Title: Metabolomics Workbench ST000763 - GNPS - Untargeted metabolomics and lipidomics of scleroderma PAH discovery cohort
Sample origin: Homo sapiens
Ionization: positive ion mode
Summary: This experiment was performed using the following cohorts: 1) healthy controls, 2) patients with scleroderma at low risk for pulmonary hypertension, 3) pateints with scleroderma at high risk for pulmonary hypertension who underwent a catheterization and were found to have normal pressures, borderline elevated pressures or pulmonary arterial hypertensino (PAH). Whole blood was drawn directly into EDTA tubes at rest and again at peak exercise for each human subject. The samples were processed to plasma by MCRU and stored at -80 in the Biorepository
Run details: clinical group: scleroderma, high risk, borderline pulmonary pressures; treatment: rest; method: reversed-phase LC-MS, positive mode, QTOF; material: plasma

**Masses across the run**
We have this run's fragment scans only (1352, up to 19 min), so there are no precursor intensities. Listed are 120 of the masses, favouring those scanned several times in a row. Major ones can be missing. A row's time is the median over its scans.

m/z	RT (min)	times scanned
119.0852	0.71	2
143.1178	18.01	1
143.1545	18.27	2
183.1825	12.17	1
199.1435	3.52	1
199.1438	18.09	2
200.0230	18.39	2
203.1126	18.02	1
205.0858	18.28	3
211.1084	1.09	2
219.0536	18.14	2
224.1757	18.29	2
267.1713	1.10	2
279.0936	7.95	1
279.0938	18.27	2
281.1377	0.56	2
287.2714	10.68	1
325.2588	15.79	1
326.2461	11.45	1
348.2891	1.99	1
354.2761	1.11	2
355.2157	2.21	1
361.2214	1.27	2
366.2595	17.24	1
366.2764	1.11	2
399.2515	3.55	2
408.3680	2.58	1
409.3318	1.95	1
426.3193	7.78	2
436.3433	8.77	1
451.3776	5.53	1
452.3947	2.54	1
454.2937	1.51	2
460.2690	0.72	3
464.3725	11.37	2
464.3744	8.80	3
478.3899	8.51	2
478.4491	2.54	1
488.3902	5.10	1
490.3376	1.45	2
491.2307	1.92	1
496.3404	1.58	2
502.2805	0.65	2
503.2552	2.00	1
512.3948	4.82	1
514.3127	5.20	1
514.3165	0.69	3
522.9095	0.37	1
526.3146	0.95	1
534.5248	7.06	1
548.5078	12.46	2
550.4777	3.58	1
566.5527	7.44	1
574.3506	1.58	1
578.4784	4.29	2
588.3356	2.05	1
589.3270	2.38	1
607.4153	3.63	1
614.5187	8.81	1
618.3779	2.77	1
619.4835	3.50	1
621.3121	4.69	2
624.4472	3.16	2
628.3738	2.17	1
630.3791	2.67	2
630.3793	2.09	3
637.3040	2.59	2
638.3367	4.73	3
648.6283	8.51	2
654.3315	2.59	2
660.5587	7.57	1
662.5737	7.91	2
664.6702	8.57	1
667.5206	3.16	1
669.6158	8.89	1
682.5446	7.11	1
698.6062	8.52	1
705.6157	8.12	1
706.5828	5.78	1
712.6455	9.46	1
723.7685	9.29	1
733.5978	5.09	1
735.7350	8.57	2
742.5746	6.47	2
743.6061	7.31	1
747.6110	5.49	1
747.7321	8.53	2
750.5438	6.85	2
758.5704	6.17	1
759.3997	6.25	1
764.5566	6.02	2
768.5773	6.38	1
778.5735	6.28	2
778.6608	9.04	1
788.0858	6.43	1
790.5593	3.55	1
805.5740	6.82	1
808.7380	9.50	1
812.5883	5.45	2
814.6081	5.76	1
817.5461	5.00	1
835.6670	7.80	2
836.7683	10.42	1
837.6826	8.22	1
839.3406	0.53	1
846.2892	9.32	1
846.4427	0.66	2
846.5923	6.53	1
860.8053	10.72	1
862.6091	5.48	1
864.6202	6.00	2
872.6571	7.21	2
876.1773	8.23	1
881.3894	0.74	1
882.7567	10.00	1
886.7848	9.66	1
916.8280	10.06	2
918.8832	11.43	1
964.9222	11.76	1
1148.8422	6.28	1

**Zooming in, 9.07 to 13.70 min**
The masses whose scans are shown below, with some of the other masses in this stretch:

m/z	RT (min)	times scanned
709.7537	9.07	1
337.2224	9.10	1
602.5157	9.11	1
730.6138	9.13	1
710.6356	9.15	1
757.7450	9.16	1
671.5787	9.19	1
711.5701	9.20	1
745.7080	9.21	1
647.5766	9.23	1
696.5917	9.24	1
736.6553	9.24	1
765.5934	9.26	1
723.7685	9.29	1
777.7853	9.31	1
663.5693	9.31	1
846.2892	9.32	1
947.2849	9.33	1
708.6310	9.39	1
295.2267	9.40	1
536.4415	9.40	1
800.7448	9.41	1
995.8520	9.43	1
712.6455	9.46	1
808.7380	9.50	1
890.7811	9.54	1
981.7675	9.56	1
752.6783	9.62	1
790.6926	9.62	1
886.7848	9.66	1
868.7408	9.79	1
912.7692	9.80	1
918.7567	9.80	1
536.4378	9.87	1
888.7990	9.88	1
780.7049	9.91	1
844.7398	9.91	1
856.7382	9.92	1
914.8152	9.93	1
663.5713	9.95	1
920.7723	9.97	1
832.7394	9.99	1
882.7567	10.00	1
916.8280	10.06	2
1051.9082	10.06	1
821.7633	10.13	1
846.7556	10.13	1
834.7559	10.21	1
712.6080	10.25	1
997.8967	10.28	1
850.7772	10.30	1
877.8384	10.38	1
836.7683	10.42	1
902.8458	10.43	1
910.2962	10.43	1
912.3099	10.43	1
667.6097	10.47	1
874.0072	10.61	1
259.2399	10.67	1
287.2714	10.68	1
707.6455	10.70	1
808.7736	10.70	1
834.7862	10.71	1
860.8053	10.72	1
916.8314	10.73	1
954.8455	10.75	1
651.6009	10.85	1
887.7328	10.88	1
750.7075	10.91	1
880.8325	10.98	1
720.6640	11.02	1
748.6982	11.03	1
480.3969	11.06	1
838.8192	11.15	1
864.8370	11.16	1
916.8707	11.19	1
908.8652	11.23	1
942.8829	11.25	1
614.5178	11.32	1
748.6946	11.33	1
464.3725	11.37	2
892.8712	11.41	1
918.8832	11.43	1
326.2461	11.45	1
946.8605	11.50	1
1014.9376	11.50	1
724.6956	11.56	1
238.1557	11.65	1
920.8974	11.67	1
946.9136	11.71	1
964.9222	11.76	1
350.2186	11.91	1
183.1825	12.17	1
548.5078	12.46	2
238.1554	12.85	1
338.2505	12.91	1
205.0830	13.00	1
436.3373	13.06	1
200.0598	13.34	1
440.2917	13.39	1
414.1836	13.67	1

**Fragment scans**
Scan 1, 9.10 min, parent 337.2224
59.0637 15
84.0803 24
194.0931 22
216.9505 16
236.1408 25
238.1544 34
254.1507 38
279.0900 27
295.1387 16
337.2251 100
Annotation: Fragments with one fitting formula: 84.0803 C5H10N+.

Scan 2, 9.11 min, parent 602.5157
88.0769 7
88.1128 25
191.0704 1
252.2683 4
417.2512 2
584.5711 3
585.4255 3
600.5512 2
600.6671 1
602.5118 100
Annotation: Candidate ion formulas, none certain: C38H68NO4+ 0.51. Assuming C38H68NO4+: assigned ions: 252.2683 C17H34N+, 191.0704 C11H11O3+.

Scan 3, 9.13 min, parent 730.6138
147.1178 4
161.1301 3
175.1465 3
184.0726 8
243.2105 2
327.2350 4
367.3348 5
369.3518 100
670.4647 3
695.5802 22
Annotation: Likely the lipid CE 22:6;O (C49H76O3, [M+NH4]+). Confidence 0.83.
Peaks: 367.3348 C27H43+; 369.3518 C27H45+; 695.5802 C49H75O2+ (loss of H2O + NH3)

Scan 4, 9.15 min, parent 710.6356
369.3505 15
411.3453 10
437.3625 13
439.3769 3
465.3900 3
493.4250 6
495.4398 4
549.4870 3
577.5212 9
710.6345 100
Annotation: Unknown.

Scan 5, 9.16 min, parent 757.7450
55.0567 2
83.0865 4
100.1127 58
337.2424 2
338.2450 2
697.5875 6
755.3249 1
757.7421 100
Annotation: Fragments with one fitting formula: 100.1127 C6H14N+, 83.0865 C6H11+.

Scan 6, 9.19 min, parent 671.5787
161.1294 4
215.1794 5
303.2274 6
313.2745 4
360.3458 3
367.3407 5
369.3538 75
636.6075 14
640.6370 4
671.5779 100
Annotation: Tentatively the lipid CE 20:5 (C47H74O2, [M+H]+). This scan alone may not settle the call. Confidence 0.68.
Peaks: 215.1794 C16H23+; 369.3538 C27H45+; 671.5779 C47H75O2+ precursor

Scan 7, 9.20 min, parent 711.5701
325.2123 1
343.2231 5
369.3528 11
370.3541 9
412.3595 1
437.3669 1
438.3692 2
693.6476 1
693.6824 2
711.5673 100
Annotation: Tentatively the lipid CE 20:4;O (C47H76O3, [M+Na]+). Another ion of the same compound would help confirm this. Confidence 0.69.
Peaks: 325.2123 C20H30NaO2+; 343.2231 C20H32NaO3+; 369.3528 C27H45+; 711.5673 C47H76NaO3+ precursor

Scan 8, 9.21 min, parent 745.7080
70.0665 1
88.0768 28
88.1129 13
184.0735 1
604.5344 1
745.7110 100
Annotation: Fragments with one fitting formula: 88.1129 C5H14N+, 88.0768 C4H10NO+.

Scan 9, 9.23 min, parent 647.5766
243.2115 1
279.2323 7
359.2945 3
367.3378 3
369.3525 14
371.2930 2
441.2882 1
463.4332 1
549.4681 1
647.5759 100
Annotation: Tentatively the lipid CE 18:3 (C45H74O2, [M+H]+). Confidence 0.50.
Peaks: 243.2115 C18H27+; 279.2323 C18H31O2+; 359.2945 C24H39O2+; 367.3378 C27H43+; 369.3525 C27H45+; 371.2930 C25H39O2+; 463.4332 C34H55+ (loss of C11H20O2); 549.4681 C38H61O2+ (loss of C7H14); 647.5759 C45H75O2+ precursor

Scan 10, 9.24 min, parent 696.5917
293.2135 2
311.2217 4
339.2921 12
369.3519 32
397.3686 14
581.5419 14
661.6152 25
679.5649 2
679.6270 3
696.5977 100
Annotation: Ion formula probably C45H78NO4+. Confidence 0.83. Class: Steroids and steroid derivatives.
Peaks: 311.2217 C18H31O4+; 369.3519 C27H45+; 397.3686 C25H49O3+; 679.5649 C45H75O4+ (loss of NH3); 696.5977 C45H78NO4+ precursor

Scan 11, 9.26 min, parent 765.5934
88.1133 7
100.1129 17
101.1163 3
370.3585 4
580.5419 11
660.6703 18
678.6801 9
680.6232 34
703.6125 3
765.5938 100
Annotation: Fragments with one fitting formula: 100.1129 C6H14N+, 88.1133 C5H14N+.

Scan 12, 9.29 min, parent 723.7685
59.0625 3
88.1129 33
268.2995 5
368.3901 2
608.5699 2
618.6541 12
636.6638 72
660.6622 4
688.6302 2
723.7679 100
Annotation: Fragments with one fitting formula: 88.1129 C5H14N+. Candidate ion formulas, none certain: C47H99N2O2+ 0.14.

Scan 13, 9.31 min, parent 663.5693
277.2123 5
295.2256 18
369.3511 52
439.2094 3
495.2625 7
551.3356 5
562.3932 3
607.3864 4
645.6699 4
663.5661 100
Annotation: Candidate ion formulas, none certain: C40H75N2O5+ 0.09.

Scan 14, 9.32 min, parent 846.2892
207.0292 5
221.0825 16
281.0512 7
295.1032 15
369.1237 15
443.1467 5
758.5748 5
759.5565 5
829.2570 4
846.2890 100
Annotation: Likely siloxane background ion. Confidence 0.95.

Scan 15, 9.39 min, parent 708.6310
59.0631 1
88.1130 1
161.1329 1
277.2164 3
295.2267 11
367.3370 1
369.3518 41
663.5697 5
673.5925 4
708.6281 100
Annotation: Tentatively CCCCCc1oc(CCCCCCCCC(=O)OC2CCC3(C)C(=CCC4C3CCC3(C)C(C(C)CCCC(C)C)CCC43)C2)c(C)c1C or a related isomer (C47H78O3, [M+NH4]+). Confidence 0.52. Class: Steroids and steroid derivatives.
Peaks: 277.2164 C18H29O2+; 295.2267 C18H31O3+; 369.3518 C27H45+; 663.5697 C45H75O3+ (loss of C2H7N); 673.5925 C47H77O2+ (loss of H2O + NH3); 708.6281 C47H82NO3+ precursor
Structure candidates for C47H78O3 [M+NH4]+, most likely first: CCCCCc1oc(CCCCCCCCC(=O)OC2CCC3(C)C(=CCC4C3CCC3(C)C(C(C)CCCC(C)C)CCC43)C2)c(C)c1C, p=0.07; CCCCCCc1cc(C)c(CCCCCCCCC(=O)OC2CCC3(C)C(=CCC4C3CCC3(C)C(C(C)CCCC(C)C)CCC43)C2)o1, p=0.06; CCCc1oc(CCCCCCCCCCC(=O)OC2CCC3(C)C(=CCC4C3CCC3(C)C(C(C)CCCC(C)C)CCC43)C2)c(C)c1C, p=0.04; something else, p=0.83

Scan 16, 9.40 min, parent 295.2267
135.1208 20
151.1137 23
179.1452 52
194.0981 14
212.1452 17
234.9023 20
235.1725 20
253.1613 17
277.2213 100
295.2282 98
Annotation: Composition C18H31O3+; not identified further. Some main peaks are unassigned, so the spectrum may be mixed.

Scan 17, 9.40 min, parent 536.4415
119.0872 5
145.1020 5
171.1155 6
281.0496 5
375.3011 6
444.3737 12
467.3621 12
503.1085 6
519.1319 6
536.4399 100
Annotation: Fragments with one fitting formula: 145.1020 C11H13+.

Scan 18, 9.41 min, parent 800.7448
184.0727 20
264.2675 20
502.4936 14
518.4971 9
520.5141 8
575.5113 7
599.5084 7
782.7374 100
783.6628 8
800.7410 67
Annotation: C52H98NO4+; most likely C52H97NO4 as [M+H]+. No structure assigned. Confidence 0.87.
Peaks: 264.2675 C18H34N+; 518.4971 C34H64NO2+; 782.7374 C52H96NO3+ (loss of H2O); 800.7410 C52H98NO4+ precursor
Structure candidates for C52H97NO4 [M+H]+, most likely first: CCCCCC=CCC=CCCCCCCCC(=O)OCC(NC(=O)CCCCCCCCCCCCCCC)C(O)C=CCCCCCCCCCCCCC (in silico), p=0.18; something else, p=0.82

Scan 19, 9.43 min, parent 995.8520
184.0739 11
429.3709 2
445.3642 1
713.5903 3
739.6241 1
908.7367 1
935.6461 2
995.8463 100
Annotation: Tentatively CCCCCCCCC=CCCCCCCCCCCCC(=O)NC(COP(=O)(O)OCC[N+](C)(C)C)C(C=CCCCCCCCCCCCCC)OC(=O)CCCCCCCCCCCCC or a related isomer (C59H116N2O7P, [M]+). Confidence 0.52.
Peaks: 184.0739 C5H15NO4P+; 995.8463 C59H116N2O7P+ precursor

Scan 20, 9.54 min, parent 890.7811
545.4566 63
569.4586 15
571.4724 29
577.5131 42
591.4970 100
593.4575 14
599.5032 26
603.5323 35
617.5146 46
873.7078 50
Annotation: C55H104NO7+; most likely C55H100O7 as [M+NH4]+. No structure assigned. Confidence 0.90. Class: Glycerolipids. This scan alone may not settle the call.
Peaks: 545.4566 C35H61O4+; 591.4970 C37H67O5+; 603.5323 C39H71O4+; 617.5146 C39H69O5+

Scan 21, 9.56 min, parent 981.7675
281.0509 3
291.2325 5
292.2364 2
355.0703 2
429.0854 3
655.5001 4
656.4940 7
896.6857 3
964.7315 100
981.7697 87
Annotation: Ion formula probably C63H101N2O6+. Another ion of the same compound would help confirm this.

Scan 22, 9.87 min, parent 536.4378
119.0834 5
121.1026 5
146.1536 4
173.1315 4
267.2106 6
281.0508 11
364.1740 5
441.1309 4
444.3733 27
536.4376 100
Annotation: Fragments with one fitting formula: 146.1536 C8H20NO+.

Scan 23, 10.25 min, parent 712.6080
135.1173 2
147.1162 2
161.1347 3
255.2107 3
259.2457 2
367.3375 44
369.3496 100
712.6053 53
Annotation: Tentatively the lipid CE 22:7 (C49H74O2, [M+NH4]+). Confidence 0.65.
Peaks: 367.3375 C27H43+; 369.3496 C27H45+; 712.6053 C49H78NO2+ precursor

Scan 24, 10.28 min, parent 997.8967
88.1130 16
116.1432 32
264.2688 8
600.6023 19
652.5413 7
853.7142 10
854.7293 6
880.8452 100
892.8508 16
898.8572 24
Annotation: Ion formula probably C64H118NO6+. The selected precursor is its M+1 isotope peak. Confidence 0.76.

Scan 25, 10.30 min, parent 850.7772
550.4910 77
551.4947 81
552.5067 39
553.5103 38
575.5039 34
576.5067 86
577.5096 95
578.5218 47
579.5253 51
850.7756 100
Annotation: Composition C53H102NO6+; not identified further. Confidence 0.98. Class: Glycerolipids. The selected precursor is its M+2 isotope peak.

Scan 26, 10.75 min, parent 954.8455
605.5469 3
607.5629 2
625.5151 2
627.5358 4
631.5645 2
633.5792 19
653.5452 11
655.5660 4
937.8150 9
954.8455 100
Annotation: Composition C61H112NO6+; not identified further. Confidence 1.00. Class: Glycerolipids.
Peaks: 605.5469 C39H73O4+; 607.5629 C39H75O4+; 627.5358 C41H71O4+; 631.5645 C41H75O4+; 633.5792 C41H77O4+; 655.5660 C43H75O4+; 954.8455 C61H112NO6+ precursor

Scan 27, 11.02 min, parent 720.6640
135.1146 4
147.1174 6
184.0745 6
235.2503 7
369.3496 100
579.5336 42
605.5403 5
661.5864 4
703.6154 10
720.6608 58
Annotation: CE 22:3, C49H82O2, [M+NH4]+; cholesteryl ester by its class-specific fragments.
Peaks: 147.1174 C11H15+; 369.3496 C27H45+; 720.6608 C49H86NO2+ precursor

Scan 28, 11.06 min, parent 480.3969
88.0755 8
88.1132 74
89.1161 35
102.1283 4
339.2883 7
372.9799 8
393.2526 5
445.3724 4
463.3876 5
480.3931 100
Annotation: Fragments with one fitting formula: 102.1283 C6H16N+, 88.1132 C5H14N+, 88.0755 C4H10NO+.

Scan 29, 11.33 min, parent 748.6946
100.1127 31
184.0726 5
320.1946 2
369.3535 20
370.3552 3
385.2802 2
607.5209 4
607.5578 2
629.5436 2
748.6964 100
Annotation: Level 4: C51H90NO2+.
Peaks: 100.1127 C6H14N+; 369.3535 C27H45+; 748.6964 C51H90NO2+ precursor

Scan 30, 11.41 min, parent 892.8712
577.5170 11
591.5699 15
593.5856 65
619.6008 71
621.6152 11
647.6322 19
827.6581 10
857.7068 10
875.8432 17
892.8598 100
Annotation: Ion formula probably C57H114NO5+.
Peaks: 591.5699 C39H75O3+; 593.5856 C39H77O3+; 619.6008 C41H79O3+; 621.6152 C41H81O3+; 647.6322 C43H83O3+; 875.8432 C57H111O5+ (loss of NH3); 892.8598 C57H114NO5+ precursor

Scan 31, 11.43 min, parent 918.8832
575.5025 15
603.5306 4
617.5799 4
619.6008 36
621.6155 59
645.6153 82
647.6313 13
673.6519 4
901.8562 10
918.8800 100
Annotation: Ion formula probably C59H116NO5+.
Peaks: 619.6008 C41H79O3+; 621.6155 C41H81O3+; 645.6153 C43H81O3+; 647.6313 C43H83O3+; 673.6519 C45H85O3+; 901.8562 C59H113O5+ (loss of NH3); 918.8800 C59H116NO5+ precursor

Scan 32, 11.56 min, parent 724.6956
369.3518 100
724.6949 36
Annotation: CE 22:1, C49H86O2, [M+NH4]+; cholesteryl ester by its class-specific fragments.
Peaks: 369.3518 C27H45+; 724.6949 C49H90NO2+ precursor

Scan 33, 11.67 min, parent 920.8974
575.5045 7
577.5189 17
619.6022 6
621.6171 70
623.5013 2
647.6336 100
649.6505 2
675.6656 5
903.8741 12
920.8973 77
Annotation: Ion formula probably C59H118NO5+.
Peaks: 619.6022 C41H79O3+; 621.6171 C41H81O3+; 647.6336 C43H83O3+; 675.6656 C45H87O3+; 903.8741 C59H115O5+ (loss of NH3); 920.8973 C59H118NO5+ precursor

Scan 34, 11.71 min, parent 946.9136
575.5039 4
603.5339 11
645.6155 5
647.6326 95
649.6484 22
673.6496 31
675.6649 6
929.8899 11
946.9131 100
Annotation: Ion formula probably C61H120NO5+.
Peaks: 645.6155 C43H81O3+; 647.6326 C43H83O3+; 649.6484 C43H85O3+; 673.6496 C45H85O3+; 675.6649 C45H87O3+; 929.8899 C61H117O5+ (loss of NH3); 946.9131 C61H120NO5+ precursor

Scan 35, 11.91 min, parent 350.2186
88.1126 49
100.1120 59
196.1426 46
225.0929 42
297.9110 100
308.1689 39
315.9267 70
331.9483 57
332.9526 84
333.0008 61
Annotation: Fragments with one fitting formula: 100.1120 C6H14N+, 88.1126 C5H14N+.

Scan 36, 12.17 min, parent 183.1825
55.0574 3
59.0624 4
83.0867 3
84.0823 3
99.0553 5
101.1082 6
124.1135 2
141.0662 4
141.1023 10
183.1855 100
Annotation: Unknown.

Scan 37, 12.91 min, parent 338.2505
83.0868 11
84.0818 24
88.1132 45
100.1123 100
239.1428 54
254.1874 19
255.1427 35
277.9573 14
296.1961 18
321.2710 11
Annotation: Fragments with one fitting formula: 100.1123 C6H14N+, 88.1132 C5H14N+, 84.0818 C5H10N+.

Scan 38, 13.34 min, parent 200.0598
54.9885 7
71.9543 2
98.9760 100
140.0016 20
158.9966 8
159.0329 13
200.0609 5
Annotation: Reads as calcium adduct ion (CaC7H14NO3+). Confidence 0.58.

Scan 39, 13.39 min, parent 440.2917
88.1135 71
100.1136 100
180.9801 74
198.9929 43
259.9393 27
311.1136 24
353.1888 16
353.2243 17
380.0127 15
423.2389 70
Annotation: Not annotated.

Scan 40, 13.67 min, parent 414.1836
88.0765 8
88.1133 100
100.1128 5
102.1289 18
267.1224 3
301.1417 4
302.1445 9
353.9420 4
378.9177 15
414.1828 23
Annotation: Fragments with one fitting formula: 102.1289 C6H16N+, 88.1133 C5H14N+, 88.0765 C4H10NO+.

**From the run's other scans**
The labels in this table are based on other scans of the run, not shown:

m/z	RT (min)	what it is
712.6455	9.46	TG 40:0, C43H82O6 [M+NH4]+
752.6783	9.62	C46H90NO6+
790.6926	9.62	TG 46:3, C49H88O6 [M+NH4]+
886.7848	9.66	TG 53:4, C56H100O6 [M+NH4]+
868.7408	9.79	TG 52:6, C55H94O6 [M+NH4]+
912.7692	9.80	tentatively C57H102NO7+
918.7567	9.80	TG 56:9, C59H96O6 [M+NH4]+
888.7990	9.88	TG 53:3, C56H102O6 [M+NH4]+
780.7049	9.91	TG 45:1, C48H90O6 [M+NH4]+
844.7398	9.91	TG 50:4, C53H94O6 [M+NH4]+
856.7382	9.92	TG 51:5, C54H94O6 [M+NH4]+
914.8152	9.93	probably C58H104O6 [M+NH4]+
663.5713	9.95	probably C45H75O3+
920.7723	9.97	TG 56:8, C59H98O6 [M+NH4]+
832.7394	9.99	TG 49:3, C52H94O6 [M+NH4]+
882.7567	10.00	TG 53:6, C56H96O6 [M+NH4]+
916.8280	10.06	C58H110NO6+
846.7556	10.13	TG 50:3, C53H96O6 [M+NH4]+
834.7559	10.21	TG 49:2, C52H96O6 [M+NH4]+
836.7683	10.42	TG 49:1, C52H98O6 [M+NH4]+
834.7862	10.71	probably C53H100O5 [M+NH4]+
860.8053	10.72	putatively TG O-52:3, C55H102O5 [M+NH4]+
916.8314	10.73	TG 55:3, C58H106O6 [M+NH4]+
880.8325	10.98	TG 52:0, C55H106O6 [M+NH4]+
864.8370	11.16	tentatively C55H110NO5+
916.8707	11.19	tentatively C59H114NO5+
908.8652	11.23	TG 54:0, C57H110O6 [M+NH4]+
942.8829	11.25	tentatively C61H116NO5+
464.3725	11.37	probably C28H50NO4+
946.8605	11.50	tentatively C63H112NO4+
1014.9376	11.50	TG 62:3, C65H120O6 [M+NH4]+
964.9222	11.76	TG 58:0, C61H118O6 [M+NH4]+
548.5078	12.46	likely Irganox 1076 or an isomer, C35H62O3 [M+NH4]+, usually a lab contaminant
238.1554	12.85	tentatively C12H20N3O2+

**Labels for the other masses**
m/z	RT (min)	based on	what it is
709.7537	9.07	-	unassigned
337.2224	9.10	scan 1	unassigned
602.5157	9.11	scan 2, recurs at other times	unassigned (perhaps background, or a peak's tail)
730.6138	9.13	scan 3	likely CE 22:6;O, C49H76O3 [M+NH4]+
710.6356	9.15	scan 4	unassigned
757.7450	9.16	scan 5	unassigned
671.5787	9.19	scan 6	tentatively CE 20:5, C47H74O2 [M+H]+
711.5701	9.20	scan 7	tentatively CE 20:4;O, C47H76O3 [M+Na]+
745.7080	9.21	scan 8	unassigned
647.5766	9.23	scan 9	tentatively CE 18:3, C45H74O2 [M+H]+
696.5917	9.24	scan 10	tentatively C45H78NO4+
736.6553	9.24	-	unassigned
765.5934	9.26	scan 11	unassigned
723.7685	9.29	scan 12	unassigned
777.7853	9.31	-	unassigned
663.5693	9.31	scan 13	unassigned
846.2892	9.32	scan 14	probably a siloxane background ion
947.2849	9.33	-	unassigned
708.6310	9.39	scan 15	tentatively CCCCCc1oc(CCCCCCCCC(=O)OC2CCC3(C)C(=CCC4C3CCC3(C)C(C(C)CCCC(C)C)CCC43)C2)c(C)c1C or an isomer, C47H78O3 [M+NH4]+
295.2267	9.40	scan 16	probably C18H31O3+ (the spectrum may be mixed)
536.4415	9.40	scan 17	unassigned
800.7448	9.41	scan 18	probably C52H97NO4 [M+H]+
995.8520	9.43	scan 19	tentatively CCCCCCCCC=CCCCCCCCCCCCC(=O)NC(COP(=O)(O)OCC[N+](C)(C)C)C(C=CCCCCCCCCCCCCC)OC(=O)CCCCCCCCCCCCC or an isomer, C59H116N2O7P [M]+
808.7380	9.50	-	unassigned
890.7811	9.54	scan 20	probably C55H100O7 [M+NH4]+
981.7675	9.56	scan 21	tentatively C63H101N2O6+
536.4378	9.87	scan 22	unassigned
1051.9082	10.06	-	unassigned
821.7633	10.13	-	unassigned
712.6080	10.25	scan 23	tentatively CE 22:7, C49H74O2 [M+NH4]+
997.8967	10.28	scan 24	perhaps an isotope peak of C64H118NO6+
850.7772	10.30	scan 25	perhaps an isotope peak of C53H102NO6+
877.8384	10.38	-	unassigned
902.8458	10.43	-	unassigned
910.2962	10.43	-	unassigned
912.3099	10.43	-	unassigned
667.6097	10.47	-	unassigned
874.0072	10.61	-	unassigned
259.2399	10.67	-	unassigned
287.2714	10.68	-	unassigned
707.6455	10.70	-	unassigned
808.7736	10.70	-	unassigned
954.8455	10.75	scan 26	C61H112NO6+
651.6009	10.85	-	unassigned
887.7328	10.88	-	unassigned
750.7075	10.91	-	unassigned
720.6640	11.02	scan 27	CE 22:3, C49H82O2 [M+NH4]+
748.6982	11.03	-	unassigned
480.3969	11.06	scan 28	unassigned
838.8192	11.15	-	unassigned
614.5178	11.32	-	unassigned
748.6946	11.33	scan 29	C51H90NO2+
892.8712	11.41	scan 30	tentatively C57H114NO5+
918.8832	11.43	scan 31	tentatively C59H116NO5+
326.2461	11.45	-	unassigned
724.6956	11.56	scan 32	CE 22:1, C49H86O2 [M+NH4]+
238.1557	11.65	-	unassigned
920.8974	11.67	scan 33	tentatively C59H118NO5+
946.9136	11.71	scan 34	tentatively C61H120NO5+
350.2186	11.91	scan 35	unassigned
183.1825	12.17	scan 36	unassigned
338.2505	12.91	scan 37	unassigned
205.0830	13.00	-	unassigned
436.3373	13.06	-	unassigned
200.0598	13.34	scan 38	probably a calcium adduct ion
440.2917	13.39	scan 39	unassigned
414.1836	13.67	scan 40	unassigned